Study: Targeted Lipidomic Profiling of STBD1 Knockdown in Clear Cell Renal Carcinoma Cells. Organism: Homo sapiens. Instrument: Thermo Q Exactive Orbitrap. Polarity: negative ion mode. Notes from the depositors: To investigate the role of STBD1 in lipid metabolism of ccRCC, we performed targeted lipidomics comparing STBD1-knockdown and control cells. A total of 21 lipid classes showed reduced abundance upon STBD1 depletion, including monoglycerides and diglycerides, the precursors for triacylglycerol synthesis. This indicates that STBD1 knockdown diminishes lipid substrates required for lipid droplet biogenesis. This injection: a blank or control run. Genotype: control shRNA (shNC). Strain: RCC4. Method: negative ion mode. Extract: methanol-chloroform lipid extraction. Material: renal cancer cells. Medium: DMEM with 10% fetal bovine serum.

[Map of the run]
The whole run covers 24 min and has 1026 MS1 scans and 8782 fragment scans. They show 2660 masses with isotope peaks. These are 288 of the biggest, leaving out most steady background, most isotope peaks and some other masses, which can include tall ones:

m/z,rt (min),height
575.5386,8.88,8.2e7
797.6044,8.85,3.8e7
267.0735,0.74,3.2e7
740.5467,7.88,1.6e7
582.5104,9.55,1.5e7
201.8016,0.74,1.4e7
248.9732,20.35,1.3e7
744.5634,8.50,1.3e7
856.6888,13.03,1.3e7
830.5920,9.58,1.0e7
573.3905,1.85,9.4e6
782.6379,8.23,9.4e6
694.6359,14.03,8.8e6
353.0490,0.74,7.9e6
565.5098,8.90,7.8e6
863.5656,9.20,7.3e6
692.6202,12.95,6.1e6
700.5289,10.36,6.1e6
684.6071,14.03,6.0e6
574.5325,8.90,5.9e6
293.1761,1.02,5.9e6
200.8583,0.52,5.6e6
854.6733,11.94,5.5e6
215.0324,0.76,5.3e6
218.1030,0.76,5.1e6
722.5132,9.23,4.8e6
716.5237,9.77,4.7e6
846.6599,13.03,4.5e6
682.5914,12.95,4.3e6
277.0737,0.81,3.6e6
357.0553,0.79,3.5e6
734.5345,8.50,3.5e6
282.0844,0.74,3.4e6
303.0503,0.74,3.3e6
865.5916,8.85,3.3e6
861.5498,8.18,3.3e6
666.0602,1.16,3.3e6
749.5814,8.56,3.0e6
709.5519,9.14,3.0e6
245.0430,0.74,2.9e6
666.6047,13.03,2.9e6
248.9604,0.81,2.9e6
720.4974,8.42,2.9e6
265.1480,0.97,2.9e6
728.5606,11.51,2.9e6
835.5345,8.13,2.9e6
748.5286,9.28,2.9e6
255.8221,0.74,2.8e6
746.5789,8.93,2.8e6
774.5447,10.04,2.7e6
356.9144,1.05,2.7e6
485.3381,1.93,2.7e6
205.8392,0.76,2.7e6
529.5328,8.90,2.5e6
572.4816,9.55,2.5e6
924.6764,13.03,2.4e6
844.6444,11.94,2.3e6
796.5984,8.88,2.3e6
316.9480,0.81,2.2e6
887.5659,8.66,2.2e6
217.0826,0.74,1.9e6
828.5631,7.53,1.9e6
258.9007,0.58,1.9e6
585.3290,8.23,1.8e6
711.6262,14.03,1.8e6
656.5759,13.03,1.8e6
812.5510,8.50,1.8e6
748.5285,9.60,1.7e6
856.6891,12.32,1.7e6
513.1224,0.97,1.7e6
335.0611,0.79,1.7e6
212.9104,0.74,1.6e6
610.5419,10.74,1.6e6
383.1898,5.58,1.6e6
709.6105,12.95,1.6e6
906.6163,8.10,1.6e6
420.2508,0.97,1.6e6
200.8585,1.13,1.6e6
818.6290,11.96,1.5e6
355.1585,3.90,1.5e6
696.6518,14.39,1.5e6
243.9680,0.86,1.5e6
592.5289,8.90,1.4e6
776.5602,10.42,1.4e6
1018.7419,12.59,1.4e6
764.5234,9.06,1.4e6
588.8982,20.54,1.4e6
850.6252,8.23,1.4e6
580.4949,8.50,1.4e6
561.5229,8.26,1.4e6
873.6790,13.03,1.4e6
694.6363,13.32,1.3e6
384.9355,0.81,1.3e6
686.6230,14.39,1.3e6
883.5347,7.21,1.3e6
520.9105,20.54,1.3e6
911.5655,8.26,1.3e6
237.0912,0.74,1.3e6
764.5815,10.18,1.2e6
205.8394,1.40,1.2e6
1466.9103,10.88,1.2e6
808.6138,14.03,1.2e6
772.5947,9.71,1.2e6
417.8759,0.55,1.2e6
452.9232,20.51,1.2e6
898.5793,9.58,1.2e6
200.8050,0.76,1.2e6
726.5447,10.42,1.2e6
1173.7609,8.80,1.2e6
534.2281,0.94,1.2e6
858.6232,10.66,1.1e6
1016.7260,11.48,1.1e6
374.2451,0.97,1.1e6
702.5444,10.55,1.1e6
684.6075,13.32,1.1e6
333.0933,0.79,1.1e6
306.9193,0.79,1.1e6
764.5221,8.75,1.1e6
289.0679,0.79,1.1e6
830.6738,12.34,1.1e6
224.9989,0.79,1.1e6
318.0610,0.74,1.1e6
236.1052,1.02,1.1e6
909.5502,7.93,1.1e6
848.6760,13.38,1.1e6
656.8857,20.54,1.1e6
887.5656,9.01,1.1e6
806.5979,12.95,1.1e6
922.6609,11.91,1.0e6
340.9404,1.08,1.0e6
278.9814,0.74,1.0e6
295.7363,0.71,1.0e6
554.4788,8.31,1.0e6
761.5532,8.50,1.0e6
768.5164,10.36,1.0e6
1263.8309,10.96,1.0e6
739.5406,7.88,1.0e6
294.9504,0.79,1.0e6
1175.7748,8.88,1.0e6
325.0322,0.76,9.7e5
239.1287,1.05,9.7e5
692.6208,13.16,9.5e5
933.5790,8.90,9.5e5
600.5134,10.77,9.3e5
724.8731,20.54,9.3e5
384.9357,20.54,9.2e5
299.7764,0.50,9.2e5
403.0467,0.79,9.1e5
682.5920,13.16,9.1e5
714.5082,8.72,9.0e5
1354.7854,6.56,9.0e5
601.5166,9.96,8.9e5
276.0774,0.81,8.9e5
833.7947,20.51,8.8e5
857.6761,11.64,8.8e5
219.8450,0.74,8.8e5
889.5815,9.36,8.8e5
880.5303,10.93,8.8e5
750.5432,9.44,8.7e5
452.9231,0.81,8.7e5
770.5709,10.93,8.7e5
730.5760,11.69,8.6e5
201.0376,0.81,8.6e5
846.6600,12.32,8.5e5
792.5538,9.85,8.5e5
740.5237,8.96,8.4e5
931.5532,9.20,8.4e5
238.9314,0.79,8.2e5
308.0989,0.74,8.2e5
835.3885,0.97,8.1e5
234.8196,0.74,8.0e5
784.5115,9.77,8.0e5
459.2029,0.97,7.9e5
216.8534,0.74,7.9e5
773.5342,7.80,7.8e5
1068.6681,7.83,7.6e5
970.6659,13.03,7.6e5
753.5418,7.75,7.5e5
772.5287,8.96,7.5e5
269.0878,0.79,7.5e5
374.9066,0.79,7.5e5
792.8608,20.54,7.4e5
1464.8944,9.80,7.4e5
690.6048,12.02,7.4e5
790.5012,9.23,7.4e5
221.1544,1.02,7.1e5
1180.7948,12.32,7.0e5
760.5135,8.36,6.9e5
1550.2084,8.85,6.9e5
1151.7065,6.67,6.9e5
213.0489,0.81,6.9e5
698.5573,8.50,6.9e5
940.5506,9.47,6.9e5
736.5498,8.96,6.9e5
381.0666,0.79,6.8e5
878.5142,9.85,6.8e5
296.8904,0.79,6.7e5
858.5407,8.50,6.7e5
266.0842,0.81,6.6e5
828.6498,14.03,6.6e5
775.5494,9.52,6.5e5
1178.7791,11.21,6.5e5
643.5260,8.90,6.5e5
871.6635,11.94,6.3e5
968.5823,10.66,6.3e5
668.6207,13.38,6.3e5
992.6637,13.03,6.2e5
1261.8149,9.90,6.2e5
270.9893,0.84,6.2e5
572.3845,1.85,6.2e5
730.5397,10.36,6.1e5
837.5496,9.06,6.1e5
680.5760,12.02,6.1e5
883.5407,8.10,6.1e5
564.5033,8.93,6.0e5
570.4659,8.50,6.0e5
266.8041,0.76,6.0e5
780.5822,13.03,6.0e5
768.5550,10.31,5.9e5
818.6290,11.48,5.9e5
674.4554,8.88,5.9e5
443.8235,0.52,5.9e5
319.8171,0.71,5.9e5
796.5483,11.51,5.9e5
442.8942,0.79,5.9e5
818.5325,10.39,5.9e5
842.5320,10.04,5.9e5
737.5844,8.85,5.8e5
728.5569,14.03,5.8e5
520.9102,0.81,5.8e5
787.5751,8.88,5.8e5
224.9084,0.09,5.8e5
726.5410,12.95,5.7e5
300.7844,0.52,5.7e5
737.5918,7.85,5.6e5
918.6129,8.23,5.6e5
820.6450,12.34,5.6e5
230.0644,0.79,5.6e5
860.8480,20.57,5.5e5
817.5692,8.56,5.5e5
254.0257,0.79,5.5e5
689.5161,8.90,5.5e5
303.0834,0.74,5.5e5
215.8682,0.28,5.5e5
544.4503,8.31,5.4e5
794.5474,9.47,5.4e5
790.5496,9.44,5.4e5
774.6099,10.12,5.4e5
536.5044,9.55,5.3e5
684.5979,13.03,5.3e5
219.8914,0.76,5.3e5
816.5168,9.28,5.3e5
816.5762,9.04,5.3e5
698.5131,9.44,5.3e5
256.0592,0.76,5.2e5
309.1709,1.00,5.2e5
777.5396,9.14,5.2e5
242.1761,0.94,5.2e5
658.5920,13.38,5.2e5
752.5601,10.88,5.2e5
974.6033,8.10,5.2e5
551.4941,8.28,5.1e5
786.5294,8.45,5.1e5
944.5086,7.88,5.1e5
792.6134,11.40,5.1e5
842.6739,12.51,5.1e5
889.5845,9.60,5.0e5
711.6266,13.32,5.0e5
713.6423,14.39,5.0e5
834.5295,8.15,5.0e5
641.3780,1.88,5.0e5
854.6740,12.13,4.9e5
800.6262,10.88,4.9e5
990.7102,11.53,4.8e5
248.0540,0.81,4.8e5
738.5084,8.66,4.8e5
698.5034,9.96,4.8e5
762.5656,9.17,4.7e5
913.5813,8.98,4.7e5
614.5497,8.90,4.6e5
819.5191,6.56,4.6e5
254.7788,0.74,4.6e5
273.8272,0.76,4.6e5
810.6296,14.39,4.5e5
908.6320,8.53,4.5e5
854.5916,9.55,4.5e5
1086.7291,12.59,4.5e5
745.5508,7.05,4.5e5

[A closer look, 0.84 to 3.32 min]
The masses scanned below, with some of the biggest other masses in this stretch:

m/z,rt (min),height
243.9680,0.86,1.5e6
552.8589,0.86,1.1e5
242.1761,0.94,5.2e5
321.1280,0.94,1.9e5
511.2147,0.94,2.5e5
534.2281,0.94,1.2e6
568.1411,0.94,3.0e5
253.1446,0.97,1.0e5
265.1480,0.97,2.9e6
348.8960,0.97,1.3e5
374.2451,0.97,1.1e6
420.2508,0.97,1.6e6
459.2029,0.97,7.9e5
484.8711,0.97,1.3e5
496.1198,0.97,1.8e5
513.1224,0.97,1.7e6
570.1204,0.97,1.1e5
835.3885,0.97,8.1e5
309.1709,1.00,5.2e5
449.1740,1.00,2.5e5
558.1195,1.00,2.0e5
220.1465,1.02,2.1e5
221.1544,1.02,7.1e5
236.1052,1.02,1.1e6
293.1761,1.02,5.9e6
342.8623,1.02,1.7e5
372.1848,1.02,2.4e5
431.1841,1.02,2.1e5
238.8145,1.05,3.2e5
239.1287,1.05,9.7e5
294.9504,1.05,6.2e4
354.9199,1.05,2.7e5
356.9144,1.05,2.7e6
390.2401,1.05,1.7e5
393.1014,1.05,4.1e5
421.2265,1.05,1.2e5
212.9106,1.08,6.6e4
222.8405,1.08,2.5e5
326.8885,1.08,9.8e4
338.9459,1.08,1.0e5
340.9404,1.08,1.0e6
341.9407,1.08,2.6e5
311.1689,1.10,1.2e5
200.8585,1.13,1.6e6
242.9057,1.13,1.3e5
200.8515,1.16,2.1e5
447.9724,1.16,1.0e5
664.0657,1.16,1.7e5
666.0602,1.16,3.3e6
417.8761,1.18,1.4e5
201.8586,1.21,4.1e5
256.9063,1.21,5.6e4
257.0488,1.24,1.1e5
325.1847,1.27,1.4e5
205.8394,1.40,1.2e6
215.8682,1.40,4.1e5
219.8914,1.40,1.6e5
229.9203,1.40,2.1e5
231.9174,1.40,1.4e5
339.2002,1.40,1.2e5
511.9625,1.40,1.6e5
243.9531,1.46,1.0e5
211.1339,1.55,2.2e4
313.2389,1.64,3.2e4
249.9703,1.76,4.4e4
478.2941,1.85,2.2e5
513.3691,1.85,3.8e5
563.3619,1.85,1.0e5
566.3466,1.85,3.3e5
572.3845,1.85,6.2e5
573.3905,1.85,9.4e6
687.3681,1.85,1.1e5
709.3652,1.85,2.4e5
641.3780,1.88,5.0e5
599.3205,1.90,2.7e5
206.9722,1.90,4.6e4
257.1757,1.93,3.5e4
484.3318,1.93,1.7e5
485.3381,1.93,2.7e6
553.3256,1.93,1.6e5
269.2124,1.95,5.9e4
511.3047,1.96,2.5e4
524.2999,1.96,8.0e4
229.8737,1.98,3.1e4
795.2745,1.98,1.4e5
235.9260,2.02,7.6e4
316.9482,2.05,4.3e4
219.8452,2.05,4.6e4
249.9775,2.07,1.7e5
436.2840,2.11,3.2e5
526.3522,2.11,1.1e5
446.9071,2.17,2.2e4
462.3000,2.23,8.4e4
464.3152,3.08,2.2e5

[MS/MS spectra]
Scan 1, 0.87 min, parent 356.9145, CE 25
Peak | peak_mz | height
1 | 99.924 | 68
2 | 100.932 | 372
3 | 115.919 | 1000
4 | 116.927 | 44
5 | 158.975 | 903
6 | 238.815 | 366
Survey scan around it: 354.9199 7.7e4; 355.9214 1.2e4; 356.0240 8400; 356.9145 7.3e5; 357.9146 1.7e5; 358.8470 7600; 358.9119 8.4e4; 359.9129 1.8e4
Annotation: Reads as inorganic or metal-containing ion.

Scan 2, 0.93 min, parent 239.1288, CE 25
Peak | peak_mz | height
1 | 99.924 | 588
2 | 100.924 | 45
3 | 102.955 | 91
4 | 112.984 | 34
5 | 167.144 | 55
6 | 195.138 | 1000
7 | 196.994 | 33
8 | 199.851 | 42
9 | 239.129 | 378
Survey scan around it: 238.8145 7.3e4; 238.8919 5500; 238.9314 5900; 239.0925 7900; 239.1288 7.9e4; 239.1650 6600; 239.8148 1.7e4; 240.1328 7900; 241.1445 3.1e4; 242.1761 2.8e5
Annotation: C13H19O4-; most likely C13H20O4 as [M-H]-. No structure assigned. The spectrum may be mixed.
Ranked candidates for C13H20O4 [M-H]-:
  2-heptyl-4-methyl-5-oxo-2H-furan-3-carboxylic acid, CCCCCCCC1OC(=O)C(C)=C1C(=O)O, p=0.34
  4-heptyl-3,3a,4,6a-tetrahydrofuro[2,3-c]furan-2,6-dione, CCCCCCCC1OC(=O)C2OC(=O)CC12, p=0.08
  C=C1C(=O)OC(CCCCCC)C1(C)C(=O)O, p=0.03
  not listed, p=0.55
Peaks:
  239.129 = C13H19O4- precursor
  195.138 = C12H19O2-
  167.144 = C11H19O-

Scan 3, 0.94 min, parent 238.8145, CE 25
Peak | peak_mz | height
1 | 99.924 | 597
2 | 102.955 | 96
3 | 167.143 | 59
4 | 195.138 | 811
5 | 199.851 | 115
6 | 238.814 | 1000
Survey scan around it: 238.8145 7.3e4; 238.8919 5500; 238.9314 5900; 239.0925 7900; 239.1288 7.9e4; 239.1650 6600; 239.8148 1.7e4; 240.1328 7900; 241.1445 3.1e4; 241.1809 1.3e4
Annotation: Reads as inorganic or metal-containing ion. A better scan would help confirm this. The spectrum may be mixed.

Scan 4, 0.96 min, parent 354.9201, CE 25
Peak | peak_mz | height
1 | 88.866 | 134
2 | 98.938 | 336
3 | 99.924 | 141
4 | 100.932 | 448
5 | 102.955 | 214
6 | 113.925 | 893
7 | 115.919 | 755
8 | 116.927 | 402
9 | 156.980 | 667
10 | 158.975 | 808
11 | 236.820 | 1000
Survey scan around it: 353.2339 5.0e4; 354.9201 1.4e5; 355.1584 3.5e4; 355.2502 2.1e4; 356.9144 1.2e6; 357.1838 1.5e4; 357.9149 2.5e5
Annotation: Reads as inorganic or metal-containing ion.

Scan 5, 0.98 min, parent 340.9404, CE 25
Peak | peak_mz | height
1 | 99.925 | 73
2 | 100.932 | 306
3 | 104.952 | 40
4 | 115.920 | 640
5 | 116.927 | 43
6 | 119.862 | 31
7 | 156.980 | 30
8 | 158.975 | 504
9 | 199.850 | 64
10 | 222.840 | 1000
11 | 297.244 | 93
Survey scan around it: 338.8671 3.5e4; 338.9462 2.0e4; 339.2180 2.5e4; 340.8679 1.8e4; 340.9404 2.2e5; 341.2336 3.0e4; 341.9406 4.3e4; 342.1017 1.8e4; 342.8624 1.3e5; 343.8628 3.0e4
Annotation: Reads as inorganic or metal-containing ion.

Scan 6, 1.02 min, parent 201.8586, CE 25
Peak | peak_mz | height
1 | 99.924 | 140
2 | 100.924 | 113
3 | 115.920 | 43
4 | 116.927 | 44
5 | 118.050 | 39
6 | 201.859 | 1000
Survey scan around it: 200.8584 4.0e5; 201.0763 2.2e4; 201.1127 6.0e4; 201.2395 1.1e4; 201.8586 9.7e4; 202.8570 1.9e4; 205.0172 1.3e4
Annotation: Reads as inorganic or metal-containing ion.

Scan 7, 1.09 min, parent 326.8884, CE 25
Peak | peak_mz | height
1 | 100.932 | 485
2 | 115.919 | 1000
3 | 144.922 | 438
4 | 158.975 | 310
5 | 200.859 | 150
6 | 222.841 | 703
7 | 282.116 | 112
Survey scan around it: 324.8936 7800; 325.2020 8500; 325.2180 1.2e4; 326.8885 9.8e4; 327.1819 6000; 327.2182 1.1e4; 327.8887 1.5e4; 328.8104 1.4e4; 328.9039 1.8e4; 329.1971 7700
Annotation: Reads as inorganic or metal-containing ion.

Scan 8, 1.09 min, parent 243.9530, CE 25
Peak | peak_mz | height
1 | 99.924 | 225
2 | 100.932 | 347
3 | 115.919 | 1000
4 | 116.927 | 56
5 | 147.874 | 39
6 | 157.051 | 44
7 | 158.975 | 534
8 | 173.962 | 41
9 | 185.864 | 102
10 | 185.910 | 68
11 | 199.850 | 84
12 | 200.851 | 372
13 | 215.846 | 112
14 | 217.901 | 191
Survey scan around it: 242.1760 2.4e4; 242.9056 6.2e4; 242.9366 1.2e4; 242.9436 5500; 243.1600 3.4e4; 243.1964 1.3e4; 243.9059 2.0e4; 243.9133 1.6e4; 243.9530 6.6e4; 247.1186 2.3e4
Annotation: Reads as inorganic or metal-containing ion.

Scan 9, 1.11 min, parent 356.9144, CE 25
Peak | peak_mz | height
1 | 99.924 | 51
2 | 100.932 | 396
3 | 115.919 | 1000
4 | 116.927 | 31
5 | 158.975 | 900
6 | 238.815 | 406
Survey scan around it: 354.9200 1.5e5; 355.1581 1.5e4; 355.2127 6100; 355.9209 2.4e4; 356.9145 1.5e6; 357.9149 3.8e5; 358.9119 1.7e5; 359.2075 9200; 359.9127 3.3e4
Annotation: Reads as inorganic or metal-containing ion.

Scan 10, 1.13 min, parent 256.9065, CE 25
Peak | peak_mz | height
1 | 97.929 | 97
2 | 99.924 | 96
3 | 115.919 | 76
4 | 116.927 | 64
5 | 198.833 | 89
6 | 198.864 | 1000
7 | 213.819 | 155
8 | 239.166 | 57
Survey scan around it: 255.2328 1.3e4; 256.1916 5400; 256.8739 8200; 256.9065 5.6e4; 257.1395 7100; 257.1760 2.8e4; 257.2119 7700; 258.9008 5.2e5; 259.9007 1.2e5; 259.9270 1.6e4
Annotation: Reads as inorganic or metal-containing ion. A better scan would help confirm this.

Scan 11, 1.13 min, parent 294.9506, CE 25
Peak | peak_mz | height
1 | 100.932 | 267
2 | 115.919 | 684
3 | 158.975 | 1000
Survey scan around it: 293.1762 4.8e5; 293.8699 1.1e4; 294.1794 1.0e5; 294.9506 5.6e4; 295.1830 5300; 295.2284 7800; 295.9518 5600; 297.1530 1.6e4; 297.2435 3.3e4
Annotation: Reads as inorganic or metal-containing ion. A better scan would help confirm this.

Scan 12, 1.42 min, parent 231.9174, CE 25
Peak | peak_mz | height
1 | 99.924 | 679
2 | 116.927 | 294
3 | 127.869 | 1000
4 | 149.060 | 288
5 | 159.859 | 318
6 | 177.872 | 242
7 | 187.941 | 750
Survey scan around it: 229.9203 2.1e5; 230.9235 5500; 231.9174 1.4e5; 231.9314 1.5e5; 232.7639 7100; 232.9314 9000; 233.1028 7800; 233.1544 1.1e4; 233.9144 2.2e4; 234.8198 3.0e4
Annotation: Reads as inorganic or metal-containing ion. The spectrum may be mixed.

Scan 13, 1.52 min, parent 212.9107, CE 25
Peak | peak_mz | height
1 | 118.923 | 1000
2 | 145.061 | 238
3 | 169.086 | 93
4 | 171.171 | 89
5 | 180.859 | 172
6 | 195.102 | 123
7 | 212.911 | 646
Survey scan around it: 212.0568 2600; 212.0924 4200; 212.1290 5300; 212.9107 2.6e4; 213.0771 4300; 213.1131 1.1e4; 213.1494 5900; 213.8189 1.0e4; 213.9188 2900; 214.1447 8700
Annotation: Reads as inorganic or metal-containing ion.

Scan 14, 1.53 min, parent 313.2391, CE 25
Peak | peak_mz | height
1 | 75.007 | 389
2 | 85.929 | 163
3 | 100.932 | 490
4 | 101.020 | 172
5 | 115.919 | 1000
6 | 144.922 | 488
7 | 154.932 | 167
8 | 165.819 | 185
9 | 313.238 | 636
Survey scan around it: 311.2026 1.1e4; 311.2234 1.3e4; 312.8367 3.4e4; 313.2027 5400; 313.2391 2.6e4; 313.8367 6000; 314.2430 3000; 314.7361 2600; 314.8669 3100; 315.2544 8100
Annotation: Tentative composition C18H33O4-. A better scan would help confirm this. Some main peaks are unassigned, so the spectrum may be mixed. The spectrum may be mixed.

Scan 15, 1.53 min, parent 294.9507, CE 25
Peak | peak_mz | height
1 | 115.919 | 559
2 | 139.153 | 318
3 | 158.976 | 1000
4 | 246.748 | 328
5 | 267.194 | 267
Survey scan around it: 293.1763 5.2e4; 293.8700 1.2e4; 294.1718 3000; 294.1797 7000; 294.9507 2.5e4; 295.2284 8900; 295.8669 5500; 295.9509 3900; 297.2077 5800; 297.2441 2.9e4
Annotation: Reads as inorganic or metal-containing ion.

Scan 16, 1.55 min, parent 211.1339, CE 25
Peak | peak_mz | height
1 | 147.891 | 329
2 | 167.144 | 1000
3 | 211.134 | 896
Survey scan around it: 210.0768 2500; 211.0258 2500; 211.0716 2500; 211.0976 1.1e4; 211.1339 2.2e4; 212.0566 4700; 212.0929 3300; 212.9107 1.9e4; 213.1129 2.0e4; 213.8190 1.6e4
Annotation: Tentative composition C12H19O3-. This ion alone may not settle the call.
Peaks:
  211.134 = C12H19O3- precursor
  167.144 = C11H19O-

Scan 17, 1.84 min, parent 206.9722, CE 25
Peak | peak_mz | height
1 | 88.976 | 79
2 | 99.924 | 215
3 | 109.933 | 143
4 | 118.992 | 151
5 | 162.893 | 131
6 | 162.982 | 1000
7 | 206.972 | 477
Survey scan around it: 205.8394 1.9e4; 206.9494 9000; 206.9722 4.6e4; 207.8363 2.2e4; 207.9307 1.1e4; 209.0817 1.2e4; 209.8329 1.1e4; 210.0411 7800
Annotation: Reads as inorganic or metal-containing ion.

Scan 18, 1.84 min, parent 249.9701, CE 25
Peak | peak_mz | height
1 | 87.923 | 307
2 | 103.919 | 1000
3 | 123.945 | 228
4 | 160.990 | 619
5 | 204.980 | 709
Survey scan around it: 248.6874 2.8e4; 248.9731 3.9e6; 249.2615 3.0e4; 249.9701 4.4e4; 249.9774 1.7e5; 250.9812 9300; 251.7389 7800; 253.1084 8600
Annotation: Reads as inorganic or metal-containing ion. The spectrum may be mixed.

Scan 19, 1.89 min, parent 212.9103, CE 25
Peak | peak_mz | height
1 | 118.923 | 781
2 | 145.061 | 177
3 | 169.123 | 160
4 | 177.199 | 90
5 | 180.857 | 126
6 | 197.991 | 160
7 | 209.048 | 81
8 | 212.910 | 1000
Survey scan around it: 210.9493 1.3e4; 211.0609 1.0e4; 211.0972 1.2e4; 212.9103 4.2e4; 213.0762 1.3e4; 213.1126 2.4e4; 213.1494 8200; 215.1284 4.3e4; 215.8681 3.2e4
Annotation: Reads as inorganic or metal-containing ion. A better scan would help confirm this. The spectrum may be mixed.

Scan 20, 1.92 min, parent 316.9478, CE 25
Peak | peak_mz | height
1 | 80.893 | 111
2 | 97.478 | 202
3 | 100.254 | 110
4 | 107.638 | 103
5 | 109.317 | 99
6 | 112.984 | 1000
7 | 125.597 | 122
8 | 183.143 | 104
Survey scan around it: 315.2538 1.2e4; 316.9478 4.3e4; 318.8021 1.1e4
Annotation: Reads as inorganic or metal-containing ion. A better scan would help confirm this.

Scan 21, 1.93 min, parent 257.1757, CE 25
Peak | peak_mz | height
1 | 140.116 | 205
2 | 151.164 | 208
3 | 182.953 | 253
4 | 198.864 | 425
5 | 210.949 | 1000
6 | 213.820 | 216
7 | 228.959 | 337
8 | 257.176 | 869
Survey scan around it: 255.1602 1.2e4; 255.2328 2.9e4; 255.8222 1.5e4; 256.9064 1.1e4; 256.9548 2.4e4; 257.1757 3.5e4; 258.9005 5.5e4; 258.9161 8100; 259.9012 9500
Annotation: Reads as inorganic or metal-containing ion. A better scan would help confirm this.

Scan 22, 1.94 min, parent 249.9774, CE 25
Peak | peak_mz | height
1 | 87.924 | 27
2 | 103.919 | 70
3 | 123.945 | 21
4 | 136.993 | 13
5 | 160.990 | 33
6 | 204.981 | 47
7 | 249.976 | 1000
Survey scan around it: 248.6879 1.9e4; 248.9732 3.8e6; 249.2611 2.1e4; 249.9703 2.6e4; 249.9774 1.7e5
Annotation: Reads as inorganic or metal-containing ion.

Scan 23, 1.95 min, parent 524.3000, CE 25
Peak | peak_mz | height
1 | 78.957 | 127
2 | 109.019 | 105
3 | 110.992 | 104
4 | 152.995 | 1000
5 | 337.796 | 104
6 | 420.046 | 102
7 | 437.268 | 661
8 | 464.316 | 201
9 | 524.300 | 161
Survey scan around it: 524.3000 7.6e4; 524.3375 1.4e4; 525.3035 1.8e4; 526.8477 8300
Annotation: Ion formula C24H47NO9P-; adduct and structure open. Likely class: Glycerophospholipids. A better scan would help confirm this.
Peaks:
  524.300 = C24H47NO9P- precursor
  437.268 = C21H42O7P-
  152.995 = C3H6O5P-

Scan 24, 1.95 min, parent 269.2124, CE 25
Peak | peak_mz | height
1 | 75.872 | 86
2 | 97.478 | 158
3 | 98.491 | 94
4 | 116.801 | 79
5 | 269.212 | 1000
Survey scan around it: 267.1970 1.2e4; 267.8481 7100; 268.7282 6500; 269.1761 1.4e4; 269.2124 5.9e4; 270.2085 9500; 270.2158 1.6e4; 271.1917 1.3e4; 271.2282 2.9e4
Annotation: Ion formula C16H29O3-; adduct and structure open. A better scan would help confirm this.

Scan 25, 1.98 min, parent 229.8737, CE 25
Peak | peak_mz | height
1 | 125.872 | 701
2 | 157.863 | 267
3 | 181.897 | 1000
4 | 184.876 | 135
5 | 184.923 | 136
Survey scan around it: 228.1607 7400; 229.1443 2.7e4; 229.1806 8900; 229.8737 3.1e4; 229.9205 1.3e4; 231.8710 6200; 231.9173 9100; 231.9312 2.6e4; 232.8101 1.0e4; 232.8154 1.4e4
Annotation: Reads as inorganic or metal-containing ion.

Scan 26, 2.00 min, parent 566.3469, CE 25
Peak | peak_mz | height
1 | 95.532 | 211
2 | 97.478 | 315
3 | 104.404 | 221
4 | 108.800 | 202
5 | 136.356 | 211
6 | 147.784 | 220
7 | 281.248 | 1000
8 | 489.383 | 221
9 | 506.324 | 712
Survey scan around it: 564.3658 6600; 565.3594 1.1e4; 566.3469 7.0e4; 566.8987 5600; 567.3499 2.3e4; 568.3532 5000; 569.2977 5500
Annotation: Tentative composition C27H53NO9P-.
Peaks:
  506.324 = C25H49NO7P-
  281.248 = C18H33O2-

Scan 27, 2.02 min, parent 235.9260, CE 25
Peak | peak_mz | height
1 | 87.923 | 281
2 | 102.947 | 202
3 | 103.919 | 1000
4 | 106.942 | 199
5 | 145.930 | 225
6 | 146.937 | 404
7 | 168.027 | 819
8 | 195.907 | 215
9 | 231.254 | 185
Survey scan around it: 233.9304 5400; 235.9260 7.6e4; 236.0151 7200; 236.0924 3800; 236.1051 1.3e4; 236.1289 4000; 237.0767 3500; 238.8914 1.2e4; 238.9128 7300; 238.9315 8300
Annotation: Reads as inorganic or metal-containing ion.

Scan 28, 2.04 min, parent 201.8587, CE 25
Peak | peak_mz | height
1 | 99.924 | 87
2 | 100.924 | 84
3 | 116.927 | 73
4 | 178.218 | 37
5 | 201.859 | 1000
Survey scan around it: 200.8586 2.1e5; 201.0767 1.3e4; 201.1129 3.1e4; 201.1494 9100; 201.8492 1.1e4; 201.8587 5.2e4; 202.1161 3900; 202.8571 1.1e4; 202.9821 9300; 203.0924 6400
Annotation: Reads as inorganic or metal-containing ion.

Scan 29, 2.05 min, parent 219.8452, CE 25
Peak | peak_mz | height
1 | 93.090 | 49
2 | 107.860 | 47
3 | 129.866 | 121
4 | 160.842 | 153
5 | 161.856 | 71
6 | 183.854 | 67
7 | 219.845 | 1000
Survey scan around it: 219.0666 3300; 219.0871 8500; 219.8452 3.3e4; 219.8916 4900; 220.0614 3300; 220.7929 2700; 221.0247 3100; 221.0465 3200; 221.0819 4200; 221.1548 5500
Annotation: Reads as inorganic or metal-containing ion. A better scan would help confirm this.

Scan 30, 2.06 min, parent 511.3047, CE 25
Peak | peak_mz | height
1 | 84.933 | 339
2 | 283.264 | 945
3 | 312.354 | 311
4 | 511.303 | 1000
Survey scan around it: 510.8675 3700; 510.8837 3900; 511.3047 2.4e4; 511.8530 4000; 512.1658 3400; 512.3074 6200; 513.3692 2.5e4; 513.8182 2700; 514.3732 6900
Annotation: Likely the lipid LPG 18:0 (C24H49O9P, [M-H]-).
Peaks:
  511.303 = C24H48O9P- precursor
  283.264 = C18H35O2-

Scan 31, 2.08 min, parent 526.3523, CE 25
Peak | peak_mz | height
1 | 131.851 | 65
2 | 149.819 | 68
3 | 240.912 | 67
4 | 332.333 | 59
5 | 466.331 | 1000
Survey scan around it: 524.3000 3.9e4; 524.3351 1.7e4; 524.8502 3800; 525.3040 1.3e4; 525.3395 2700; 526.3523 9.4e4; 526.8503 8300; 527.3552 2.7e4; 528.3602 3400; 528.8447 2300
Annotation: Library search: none. Formula candidates: C25H53NO8P-, score 0.68. If C25H53NO8P-: assigned ions: 466.331 C23H49NO6P-, 332.333 C23H42N-. Neutral losses: C2H4O2 to 466.331.

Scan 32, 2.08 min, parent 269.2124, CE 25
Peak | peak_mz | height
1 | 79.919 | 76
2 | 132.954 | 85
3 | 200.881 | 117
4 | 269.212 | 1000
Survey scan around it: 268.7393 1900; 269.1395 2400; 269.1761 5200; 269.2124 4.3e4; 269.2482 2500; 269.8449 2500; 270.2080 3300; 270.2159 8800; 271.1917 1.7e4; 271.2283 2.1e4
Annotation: Tentative composition C16H29O3-. A better scan would help confirm this.

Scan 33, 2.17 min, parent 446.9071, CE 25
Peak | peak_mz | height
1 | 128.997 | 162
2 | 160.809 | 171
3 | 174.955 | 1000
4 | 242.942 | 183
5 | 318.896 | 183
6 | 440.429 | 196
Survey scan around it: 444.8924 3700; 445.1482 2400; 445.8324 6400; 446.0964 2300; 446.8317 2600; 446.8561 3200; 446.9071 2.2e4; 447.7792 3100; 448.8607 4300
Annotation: Reads as inorganic or metal-containing ion.

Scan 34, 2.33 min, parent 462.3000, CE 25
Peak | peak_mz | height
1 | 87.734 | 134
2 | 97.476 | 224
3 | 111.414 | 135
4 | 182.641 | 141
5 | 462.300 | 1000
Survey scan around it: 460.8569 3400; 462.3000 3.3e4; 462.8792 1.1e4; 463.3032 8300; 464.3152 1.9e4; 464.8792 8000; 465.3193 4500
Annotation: Ion formula C23H45NO6P-; adduct and structure open. A better scan would help confirm this.

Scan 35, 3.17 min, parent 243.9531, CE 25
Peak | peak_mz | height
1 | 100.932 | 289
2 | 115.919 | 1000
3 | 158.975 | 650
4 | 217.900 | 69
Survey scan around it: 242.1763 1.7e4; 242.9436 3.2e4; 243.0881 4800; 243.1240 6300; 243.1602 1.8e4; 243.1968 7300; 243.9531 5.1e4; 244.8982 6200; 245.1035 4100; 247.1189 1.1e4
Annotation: Reads as inorganic or metal-containing ion.

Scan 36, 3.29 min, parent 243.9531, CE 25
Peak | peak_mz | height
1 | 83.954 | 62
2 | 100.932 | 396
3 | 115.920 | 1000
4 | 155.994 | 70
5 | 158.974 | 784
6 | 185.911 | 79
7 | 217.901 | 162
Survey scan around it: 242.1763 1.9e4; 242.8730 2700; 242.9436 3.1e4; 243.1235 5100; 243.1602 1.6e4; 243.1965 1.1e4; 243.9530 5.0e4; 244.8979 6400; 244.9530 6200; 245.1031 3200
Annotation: Reads as inorganic or metal-containing ion.

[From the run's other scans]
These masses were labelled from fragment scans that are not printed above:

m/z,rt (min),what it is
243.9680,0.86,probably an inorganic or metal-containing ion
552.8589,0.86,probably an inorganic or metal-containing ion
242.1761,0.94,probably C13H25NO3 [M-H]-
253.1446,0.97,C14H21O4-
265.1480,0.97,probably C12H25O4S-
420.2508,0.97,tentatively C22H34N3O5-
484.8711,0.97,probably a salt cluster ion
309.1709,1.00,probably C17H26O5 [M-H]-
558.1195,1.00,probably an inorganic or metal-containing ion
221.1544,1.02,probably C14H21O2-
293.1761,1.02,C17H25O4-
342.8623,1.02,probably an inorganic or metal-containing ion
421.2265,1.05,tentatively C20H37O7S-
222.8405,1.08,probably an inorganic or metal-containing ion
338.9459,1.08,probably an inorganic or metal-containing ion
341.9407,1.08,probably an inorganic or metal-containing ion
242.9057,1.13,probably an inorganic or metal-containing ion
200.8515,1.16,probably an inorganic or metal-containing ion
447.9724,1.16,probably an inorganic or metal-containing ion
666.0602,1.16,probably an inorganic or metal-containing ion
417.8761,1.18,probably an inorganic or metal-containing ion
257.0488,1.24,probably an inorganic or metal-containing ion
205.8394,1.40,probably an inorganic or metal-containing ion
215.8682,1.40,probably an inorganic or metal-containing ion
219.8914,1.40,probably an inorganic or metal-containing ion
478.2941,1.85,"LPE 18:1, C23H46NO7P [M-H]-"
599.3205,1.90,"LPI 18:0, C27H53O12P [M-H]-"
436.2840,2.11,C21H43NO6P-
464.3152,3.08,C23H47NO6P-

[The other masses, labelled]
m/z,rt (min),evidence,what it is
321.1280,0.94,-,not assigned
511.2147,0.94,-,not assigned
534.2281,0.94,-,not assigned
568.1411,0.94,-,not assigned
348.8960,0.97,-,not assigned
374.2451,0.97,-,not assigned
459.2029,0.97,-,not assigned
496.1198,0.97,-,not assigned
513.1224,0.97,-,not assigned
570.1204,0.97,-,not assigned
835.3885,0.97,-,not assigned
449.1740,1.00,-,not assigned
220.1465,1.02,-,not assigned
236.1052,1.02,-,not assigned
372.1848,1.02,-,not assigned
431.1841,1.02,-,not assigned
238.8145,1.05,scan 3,probably an inorganic or metal-containing ion
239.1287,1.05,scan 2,probably C13H20O4 [M-H]- (the spectrum may be mixed)
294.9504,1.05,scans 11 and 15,probably an inorganic or metal-containing ion
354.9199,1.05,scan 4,probably an inorganic or metal-containing ion
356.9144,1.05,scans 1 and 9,probably an inorganic or metal-containing ion
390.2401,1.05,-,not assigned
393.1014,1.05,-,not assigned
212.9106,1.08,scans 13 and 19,probably an inorganic or metal-containing ion
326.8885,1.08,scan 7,probably an inorganic or metal-containing ion
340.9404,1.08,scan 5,probably an inorganic or metal-containing ion
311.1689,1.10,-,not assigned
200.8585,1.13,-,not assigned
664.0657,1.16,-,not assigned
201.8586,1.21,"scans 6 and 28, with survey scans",probably an isotope peak of 200.8585
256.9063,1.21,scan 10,probably an inorganic or metal-containing ion
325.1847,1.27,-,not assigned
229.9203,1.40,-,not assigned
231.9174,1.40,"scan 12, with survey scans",probably an isotope peak of 229.9203
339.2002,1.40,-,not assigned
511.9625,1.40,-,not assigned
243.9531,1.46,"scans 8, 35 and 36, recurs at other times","probably an inorganic or metal-containing ion (perhaps background, or a peak's tail)"
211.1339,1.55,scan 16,tentatively C12H19O3-
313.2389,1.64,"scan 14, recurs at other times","tentatively C18H33O4- (the spectrum may be mixed) (perhaps background, or a peak's tail)"
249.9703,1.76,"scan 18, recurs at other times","probably an inorganic or metal-containing ion (perhaps background, or a peak's tail)"
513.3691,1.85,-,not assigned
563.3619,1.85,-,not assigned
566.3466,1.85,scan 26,tentatively C27H53NO9P-
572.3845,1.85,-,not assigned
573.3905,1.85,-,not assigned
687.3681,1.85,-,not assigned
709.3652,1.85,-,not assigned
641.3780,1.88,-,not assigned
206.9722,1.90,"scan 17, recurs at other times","probably an inorganic or metal-containing ion (perhaps background, or a peak's tail)"
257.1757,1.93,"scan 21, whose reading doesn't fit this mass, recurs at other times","not assigned (perhaps background, or a peak's tail)"
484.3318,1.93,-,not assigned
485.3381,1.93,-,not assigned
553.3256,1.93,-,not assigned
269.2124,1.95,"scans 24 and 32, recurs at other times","probably C16H29O3- (perhaps background, or a peak's tail)"
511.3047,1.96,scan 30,"likely LPG 18:0, C24H49O9P [M-H]-"
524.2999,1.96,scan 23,probably C24H47NO9P-
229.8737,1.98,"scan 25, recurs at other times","probably an inorganic or metal-containing ion (perhaps background, or a peak's tail)"
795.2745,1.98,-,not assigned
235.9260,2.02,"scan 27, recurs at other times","probably an inorganic or metal-containing ion (perhaps background, or a peak's tail)"
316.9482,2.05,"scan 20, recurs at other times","probably an inorganic or metal-containing ion (perhaps background, or a peak's tail)"
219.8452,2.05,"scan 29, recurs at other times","probably an inorganic or metal-containing ion (perhaps background, or a peak's tail)"
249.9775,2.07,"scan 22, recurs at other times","probably an inorganic or metal-containing ion (perhaps background, or a peak's tail)"
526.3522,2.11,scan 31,not assigned
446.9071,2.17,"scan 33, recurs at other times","probably an inorganic or metal-containing ion (perhaps background, or a peak's tail)"
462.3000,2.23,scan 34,probably C23H45NO6P-